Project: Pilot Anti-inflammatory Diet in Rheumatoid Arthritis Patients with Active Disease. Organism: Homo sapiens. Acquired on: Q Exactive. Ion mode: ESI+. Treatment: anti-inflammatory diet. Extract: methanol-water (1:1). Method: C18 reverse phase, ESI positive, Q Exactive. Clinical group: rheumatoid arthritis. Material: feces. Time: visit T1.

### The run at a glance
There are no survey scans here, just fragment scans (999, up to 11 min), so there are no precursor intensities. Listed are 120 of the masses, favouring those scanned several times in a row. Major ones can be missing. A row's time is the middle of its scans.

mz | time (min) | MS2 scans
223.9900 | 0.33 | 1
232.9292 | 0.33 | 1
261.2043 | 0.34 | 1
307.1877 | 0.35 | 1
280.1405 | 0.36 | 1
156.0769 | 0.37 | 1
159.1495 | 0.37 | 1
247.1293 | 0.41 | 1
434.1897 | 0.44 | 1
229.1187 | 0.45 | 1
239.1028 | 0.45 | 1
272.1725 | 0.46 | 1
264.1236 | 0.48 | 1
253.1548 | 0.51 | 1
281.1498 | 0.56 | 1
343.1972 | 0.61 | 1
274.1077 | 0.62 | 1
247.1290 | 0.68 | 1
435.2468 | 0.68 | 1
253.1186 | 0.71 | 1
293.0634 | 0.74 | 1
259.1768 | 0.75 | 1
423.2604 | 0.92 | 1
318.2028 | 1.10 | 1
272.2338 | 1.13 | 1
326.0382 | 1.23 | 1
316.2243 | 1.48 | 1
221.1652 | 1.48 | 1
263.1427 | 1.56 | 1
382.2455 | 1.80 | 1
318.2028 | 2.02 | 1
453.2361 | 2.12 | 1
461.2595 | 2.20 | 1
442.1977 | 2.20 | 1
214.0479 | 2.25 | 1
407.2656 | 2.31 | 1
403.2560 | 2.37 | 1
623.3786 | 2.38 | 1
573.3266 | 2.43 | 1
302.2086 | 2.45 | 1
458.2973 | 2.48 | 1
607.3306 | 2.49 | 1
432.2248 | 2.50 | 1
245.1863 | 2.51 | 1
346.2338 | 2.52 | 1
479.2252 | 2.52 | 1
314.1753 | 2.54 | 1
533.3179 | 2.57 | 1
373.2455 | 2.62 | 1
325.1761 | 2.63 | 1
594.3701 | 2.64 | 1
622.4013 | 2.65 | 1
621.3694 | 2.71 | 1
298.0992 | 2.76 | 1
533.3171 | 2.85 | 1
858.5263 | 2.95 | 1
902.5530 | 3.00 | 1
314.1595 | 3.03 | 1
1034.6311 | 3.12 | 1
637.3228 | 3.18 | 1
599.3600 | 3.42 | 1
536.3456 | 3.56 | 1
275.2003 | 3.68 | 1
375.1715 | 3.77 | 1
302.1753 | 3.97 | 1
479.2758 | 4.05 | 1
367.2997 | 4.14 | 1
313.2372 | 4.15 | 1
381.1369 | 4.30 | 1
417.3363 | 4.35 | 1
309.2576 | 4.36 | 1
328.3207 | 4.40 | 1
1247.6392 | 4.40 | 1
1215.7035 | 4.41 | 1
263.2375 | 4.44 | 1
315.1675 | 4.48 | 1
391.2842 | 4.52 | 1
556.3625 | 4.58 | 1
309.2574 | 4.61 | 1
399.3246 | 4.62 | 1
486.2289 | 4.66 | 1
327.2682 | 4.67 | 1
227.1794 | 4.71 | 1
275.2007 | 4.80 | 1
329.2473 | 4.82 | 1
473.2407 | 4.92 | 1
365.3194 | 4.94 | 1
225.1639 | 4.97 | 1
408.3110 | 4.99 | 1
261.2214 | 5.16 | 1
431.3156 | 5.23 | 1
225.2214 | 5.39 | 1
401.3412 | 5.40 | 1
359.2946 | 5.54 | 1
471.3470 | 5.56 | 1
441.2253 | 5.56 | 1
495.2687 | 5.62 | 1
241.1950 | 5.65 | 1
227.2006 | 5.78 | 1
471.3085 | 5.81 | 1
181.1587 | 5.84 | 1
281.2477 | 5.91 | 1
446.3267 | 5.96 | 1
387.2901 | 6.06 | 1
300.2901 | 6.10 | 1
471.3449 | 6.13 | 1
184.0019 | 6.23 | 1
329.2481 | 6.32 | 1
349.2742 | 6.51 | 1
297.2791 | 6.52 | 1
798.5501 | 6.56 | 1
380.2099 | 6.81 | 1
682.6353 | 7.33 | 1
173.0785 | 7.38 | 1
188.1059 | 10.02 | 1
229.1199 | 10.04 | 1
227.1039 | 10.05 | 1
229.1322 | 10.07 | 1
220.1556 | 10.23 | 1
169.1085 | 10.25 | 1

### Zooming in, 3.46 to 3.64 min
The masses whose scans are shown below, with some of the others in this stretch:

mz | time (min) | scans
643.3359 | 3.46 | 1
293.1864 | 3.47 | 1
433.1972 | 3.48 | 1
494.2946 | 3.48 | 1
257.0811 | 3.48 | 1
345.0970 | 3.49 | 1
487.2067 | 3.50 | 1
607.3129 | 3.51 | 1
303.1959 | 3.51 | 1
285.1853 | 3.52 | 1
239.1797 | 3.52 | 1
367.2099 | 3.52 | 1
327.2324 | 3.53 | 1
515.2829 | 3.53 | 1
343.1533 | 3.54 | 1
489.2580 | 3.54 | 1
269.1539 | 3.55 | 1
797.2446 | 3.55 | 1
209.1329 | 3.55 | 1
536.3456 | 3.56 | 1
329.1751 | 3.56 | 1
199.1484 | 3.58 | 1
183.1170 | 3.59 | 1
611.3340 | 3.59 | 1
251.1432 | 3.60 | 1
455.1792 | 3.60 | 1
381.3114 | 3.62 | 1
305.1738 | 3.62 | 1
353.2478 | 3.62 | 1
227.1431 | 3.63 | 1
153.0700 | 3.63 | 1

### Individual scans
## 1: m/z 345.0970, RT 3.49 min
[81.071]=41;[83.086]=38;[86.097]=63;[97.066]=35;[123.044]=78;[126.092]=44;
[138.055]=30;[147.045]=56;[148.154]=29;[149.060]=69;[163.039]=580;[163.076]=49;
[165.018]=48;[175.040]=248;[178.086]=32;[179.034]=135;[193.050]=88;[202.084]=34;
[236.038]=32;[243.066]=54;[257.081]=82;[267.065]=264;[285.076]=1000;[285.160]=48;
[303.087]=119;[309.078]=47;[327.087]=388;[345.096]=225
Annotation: The ion is C18H17O7+.
Peak assignments: 81.071 C6H9+; 123.044 C7H7O2+; 147.045 C9H7O2+; 149.060 C9H9O2+; 163.039 C9H7O3+; 163.076 C10H11O2+; 165.018 C8H5O4+; 175.040 C10H7O3+; 179.034 C9H7O4+; 193.050 C10H9O4+; 243.066 C14H11O4+; 257.081 C15H13O4+ loss of C3H4O3; 267.065 C16H11O4+ loss of C2H6O3; 285.076 C16H13O5+ loss of C2H4O2; 303.087 C16H15O6+ loss of C2H2O; 309.078 C18H13O5+ loss of 2 H2O; 327.087 C18H15O6+ loss of H2O; 345.096 precursor

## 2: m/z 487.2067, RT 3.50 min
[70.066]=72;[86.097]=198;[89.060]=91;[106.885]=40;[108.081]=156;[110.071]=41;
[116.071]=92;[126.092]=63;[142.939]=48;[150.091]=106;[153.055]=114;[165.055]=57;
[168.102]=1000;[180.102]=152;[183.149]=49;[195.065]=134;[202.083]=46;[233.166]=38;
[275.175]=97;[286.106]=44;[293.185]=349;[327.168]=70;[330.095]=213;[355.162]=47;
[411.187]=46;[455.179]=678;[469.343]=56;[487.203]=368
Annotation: Small ions: 153.055 C8H9O3+, 126.092 C7H12NO+, 116.071 C5H10NO2+, 108.081 C7H10N+, 89.060 C4H9O2+, 86.097 C5H12N+, 70.066 C4H8N+. Commonly read as 86.097 (leucine or isoleucine immonium), though other structures fit.

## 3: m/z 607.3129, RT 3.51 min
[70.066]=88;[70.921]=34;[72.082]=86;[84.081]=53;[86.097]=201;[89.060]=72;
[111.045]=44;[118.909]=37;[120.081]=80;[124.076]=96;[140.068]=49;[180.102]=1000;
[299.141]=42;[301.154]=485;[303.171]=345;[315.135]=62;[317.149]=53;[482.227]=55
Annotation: Best ion formula, uncertain: C33H43N4O7+.
Peak assignments: 70.066 C4H8N+; 72.082 C4H10N+; 84.081 C5H10N+; 86.097 C5H12N+; 111.045 C6H7O2+; 120.081 C8H10N+; 124.076 C7H10NO+; 180.102 C10H14NO2+; 299.141 C17H19N2O3+; 303.171 C17H23N2O3+; 315.135 C17H19N2O4+; 317.149 C17H21N2O4+

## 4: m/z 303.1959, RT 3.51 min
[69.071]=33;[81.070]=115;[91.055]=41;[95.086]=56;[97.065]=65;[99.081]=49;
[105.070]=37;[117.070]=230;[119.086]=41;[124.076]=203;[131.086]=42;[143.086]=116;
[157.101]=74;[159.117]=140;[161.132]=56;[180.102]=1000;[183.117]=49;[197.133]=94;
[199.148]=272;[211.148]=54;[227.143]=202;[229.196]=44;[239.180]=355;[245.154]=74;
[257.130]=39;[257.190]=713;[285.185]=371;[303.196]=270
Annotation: The ion is C19H27O3+.
Peak assignments: 81.070 C6H9+; 91.055 C7H7+; 95.086 C7H11+; 97.065 C6H9O+; 99.081 C6H11O+; 117.070 C9H9+; 119.086 C9H11+; 131.086 C10H11+; 143.086 C11H11+; 157.101 C12H13+; 159.117 C12H15+; 161.132 C12H17+; 183.117 C14H15+; 197.133 C15H17+; 199.148 C15H19+; 227.143 C16H19O+ loss of C3H8O2; 229.196 C17H25+ loss of C2H2O3; 239.180 C18H23+ loss of CH2O2 + H2O; 245.154 C16H21O2+ loss of C3H6O; 257.190 C18H25O+ loss of CH2O2; 285.185 C19H25O2+ loss of H2O; 303.196 precursor

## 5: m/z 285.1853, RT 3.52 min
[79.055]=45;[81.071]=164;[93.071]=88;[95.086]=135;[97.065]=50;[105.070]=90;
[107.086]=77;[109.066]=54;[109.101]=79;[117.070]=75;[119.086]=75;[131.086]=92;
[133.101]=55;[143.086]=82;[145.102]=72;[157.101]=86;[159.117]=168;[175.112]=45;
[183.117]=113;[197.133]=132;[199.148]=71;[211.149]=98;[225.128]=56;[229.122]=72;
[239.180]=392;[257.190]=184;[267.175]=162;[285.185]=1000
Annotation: The ion is C19H25O2+.
Peak assignments: 79.055 C6H7+; 81.071 C6H9+; 93.071 C7H9+; 95.086 C7H11+; 97.065 C6H9O+; 105.070 C8H9+; 107.086 C8H11+; 109.066 C7H9O+; 109.101 C8H13+; 117.070 C9H9+; 119.086 C9H11+; 131.086 C10H11+; 133.101 C10H13+; 143.086 C11H11+; 145.102 C11H13+; 157.101 C12H13+; 159.117 C12H15+; 175.112 C12H15O+; 183.117 C14H15+; 197.133 C15H17+ loss of C4H8O2; 199.148 C15H19+ loss of C4H6O2; 211.149 C16H19+ loss of C3H6O2; 225.128 C16H17O+ loss of C3H8O; 229.122 C15H17O2+ loss of C4H8; 239.180 C18H23+ loss of CH2O2; 257.190 C18H25O+ loss of CO; 267.175 C19H23O+ loss of H2O; 285.185 precursor

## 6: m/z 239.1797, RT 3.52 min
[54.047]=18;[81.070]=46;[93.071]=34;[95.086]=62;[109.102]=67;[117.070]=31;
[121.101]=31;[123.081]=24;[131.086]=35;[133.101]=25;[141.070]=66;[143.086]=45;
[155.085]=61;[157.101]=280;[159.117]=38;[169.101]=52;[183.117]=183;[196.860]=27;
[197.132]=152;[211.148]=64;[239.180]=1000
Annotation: The ion is C18H23+.
Peak assignments: 81.070 C6H9+; 93.071 C7H9+; 95.086 C7H11+; 109.102 C8H13+; 117.070 C9H9+; 121.101 C9H13+; 131.086 C10H11+; 133.101 C10H13+; 141.070 C11H9+ loss of C7H14; 143.086 C11H11+ loss of C7H12; 155.085 C12H11+ loss of C6H12; 157.101 C12H13+ loss of C6H10; 159.117 C12H15+ loss of C6H8; 169.101 C13H13+ loss of C5H10; 183.117 C14H15+ loss of C4H8; 197.132 C15H17+ loss of C3H6; 239.180 precursor

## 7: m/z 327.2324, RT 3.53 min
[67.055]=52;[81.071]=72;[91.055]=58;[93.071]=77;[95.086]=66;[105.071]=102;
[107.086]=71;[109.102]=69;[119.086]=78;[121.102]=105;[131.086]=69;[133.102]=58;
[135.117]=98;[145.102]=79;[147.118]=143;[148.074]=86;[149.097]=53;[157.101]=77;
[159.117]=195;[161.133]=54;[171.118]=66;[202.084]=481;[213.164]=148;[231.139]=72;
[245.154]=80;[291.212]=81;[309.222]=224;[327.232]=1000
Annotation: The ion is C22H31O2+.
Peak assignments: 67.055 C5H7+; 81.071 C6H9+; 91.055 C7H7+; 93.071 C7H9+; 95.086 C7H11+; 105.071 C8H9+; 107.086 C8H11+; 109.102 C8H13+; 119.086 C9H11+; 121.102 C9H13+; 131.086 C10H11+; 133.102 C10H13+; 135.117 C10H15+; 145.102 C11H13+; 147.118 C11H15+; 149.097 C10H13O+; 157.101 C12H13+; 159.117 C12H15+; 161.133 C12H17+; 171.118 C13H15+; 213.164 C16H21+; 231.139 C15H19O2+ loss of C7H12; 245.154 C16H21O2+ loss of C6H10; 291.212 C22H27+ loss of 2 H2O; 309.222 C22H29O+ loss of H2O; 327.232 precursor

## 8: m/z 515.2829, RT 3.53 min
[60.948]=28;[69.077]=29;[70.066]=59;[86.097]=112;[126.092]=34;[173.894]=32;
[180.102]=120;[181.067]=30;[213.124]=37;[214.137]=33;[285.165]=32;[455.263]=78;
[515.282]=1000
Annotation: Precursor loses C2H4O2 to 455.263. Small ions: 126.092 C7H12NO+, 86.097 C5H12N+, 70.066 C4H8N+. Commonly read as 86.097 (leucine or isoleucine immonium), 70.066 (proline immonium), though other structures fit.

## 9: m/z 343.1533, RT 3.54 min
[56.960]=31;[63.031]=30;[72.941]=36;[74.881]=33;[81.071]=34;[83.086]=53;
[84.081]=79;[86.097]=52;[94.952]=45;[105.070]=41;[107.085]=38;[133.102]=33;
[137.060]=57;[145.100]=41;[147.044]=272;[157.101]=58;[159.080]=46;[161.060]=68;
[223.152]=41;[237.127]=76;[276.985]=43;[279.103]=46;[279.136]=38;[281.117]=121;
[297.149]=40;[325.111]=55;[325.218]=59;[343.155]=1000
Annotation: Precursor loses CH2O2 to 297.149. Small ions: 157.101 C12H13+, 107.085 C8H11+, 105.070 C8H9+, 86.097 C5H12N+, 84.081 C5H10N+, 83.086 C6H11+, 81.071 C6H9+. Commonly read as 86.097 (leucine or isoleucine immonium), 84.081 (lysine or pipecolate immonium), though other structures fit.

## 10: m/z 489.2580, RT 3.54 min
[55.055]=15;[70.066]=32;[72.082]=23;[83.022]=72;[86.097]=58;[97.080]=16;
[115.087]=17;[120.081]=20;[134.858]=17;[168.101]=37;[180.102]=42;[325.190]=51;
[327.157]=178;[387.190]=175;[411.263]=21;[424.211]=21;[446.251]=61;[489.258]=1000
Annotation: Small ions: 120.081 C8H10N+, 115.087 C5H11N2O+, 86.097 C5H12N+, 72.082 C4H10N+, 55.055 C4H7+. Commonly read as 86.097 (leucine or isoleucine immonium), though other structures fit. Ranked ion formulas (unconfirmed): C24H38N2NaO7+, score 0.14.

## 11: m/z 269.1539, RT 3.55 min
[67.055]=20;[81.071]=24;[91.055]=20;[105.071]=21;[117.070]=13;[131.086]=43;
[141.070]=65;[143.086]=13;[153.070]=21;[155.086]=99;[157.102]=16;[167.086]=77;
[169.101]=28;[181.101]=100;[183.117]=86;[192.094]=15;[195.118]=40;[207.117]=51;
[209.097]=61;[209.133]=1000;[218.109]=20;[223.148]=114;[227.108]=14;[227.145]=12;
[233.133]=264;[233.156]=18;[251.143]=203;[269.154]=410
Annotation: The ion is C18H21O2+.
Peak assignments: 131.086 C10H11+; 141.070 C11H9+; 155.086 C12H11+; 167.086 C13H11+; 181.101 C14H13+ loss of C4H8O2; 183.117 C14H15+ loss of C4H6O2; 195.118 C15H15+ loss of C3H6O2; 207.117 C16H15+ loss of C2H6O2; 209.097 C15H13O+ loss of C3H8O; 209.133 C16H17+ loss of C2H4O2; 223.148 C17H19+ loss of CH2O2; 233.133 C18H17+ loss of 2 H2O; 251.143 C18H19O+ loss of H2O; 269.154 precursor

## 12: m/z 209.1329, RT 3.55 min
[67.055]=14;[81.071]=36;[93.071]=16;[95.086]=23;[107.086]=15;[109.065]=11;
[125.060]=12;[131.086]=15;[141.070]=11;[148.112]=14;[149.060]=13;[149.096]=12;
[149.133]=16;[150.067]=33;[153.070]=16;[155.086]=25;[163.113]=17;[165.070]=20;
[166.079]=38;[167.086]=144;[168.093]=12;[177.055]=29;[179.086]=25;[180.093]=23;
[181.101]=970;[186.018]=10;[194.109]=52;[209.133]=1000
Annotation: The ion is C16H17+.
Peak assignments: 167.086 C13H11+ loss of C3H6; 181.101 C14H13+ loss of C2H4; 209.133 precursor

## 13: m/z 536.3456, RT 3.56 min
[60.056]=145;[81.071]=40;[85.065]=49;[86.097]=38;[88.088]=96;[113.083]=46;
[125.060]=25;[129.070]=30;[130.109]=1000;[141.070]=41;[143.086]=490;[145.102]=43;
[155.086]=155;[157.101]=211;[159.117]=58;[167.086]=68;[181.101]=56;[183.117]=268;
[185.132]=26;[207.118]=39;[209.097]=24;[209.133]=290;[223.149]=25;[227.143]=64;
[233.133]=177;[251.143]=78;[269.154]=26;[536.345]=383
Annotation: Small ions: 159.117 C12H15+, 157.101 C12H13+, 155.086 C12H11+, 143.086 C11H11+, 88.088 C3H10N3+.

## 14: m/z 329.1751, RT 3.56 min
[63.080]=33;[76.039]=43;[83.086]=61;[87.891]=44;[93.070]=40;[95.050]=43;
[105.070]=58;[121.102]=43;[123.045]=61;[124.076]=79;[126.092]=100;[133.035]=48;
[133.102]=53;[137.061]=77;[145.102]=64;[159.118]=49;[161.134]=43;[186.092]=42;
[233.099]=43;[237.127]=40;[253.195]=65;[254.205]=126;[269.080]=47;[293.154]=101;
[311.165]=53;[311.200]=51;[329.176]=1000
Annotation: The ion is C20H25O4+.
Peak assignments: 83.086 C6H11+; 93.070 C7H9+; 95.050 C6H7O+; 105.070 C8H9+; 121.102 C9H13+; 123.045 C7H7O2+; 133.102 C10H13+; 137.061 C8H9O2+; 145.102 C11H13+; 159.118 C12H15+; 161.134 C12H17+; 293.154 C20H21O2+ loss of 2 H2O; 311.165 C20H23O3+ loss of H2O; 329.176 precursor

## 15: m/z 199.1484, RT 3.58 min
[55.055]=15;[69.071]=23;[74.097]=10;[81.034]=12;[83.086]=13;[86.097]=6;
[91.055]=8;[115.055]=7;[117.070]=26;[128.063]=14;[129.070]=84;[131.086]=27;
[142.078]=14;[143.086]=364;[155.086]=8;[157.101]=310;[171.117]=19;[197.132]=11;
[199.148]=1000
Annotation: The ion is C15H19+.
Peak assignments: 55.055 C4H7+; 69.071 C5H9+; 117.070 C9H9+ loss of C6H10; 129.070 C10H9+ loss of C5H10; 131.086 C10H11+ loss of C5H8; 143.086 C11H11+ loss of C4H8; 157.101 C12H13+ loss of C3H6; 171.117 C13H15+ loss of C2H4; 199.148 precursor

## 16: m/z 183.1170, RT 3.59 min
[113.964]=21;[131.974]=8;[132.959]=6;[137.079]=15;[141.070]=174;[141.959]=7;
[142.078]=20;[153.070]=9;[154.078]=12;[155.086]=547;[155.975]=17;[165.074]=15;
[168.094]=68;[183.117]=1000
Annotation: Best ion formula, uncertain: C14H15+.
Peak assignments: 141.070 C11H9+ loss of C3H6; 155.086 C12H11+ loss of C2H4; 168.094 C13H12+•; 183.117 precursor

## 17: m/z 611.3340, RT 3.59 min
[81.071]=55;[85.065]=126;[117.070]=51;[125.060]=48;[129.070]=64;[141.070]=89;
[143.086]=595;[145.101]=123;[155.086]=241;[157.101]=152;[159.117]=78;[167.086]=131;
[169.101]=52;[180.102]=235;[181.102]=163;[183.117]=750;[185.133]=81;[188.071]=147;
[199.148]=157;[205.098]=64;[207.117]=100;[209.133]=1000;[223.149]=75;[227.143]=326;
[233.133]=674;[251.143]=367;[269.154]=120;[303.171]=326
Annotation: Small ions: 169.101 C13H13+, 159.117 C12H15+, 157.101 C12H13+, 155.086 C12H11+, 145.101 C11H13+, 143.086 C11H11+, 141.070 C11H9+, 129.070 C10H9+, 117.070 C9H9+, 85.065 C5H9O+, 81.071 C6H9+. Ranked ion formulas (unconfirmed): C34H47N2O8+, score 0.24.

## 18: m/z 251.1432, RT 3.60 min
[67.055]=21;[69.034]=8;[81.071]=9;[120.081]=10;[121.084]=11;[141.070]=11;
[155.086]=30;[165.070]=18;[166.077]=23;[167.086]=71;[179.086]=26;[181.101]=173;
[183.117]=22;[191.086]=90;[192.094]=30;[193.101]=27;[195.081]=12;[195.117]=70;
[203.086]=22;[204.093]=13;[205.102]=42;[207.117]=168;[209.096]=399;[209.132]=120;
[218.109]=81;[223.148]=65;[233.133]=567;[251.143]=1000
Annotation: The ion is C18H19O+.
Peak assignments: 155.086 C12H11+ loss of C6H8O; 167.086 C13H11+ loss of C5H8O; 179.086 C14H11+ loss of C4H8O; 181.101 C14H13+ loss of C4H6O; 191.086 C15H11+ loss of C3H8O; 193.101 C15H13+ loss of C3H6O; 195.117 C15H15+ loss of C3H4O; 205.102 C16H13+ loss of C2H6O; 207.117 C16H15+ loss of C2H4O; 209.096 C15H13O+ loss of C3H6; 218.109 C17H14+•; 223.148 C17H19+ loss of CO; 233.133 C18H17+ loss of H2O; 251.143 precursor

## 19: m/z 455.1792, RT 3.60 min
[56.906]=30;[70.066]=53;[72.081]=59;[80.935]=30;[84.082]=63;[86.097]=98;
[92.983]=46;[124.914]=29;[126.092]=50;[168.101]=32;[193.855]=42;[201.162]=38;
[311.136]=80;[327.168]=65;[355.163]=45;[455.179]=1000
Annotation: Likely formula C22H28N2O7 ([M+Na]+, ion C22H28N2NaO7+). This scan alone may not settle the call.
Peak assignments: 70.066 C4H8N+; 72.081 C4H10N+; 84.082 C5H10N+; 86.097 C5H12N+; 126.092 C7H12NO+; 355.163 C18H24N2NaO4+; 455.179 precursor

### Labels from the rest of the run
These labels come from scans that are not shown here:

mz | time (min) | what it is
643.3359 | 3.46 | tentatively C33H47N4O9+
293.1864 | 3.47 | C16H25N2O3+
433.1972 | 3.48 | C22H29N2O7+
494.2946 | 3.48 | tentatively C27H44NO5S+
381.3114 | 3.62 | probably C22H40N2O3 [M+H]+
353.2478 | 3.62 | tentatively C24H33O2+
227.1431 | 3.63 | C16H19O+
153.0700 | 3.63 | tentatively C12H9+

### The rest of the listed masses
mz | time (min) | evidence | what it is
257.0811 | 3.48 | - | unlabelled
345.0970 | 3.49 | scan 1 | C18H17O7+
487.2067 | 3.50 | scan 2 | unlabelled
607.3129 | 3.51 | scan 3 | tentatively C33H43N4O7+
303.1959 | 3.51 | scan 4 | C19H27O3+
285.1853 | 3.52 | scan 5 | C19H25O2+
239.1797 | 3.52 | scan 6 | C18H23+
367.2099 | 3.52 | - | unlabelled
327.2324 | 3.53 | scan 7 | C22H31O2+
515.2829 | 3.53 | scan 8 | unlabelled
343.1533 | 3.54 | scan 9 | unlabelled
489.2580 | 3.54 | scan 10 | unlabelled
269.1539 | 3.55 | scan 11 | C18H21O2+
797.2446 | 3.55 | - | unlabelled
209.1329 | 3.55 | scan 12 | C16H17+
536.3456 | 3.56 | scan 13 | unlabelled
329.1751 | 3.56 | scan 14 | C20H25O4+
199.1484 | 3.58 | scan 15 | C15H19+
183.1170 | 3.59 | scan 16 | tentatively C14H15+
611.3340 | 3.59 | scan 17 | unlabelled
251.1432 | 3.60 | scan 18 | C18H19O+
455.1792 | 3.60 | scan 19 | probably C22H28N2O7 [M+Na]+
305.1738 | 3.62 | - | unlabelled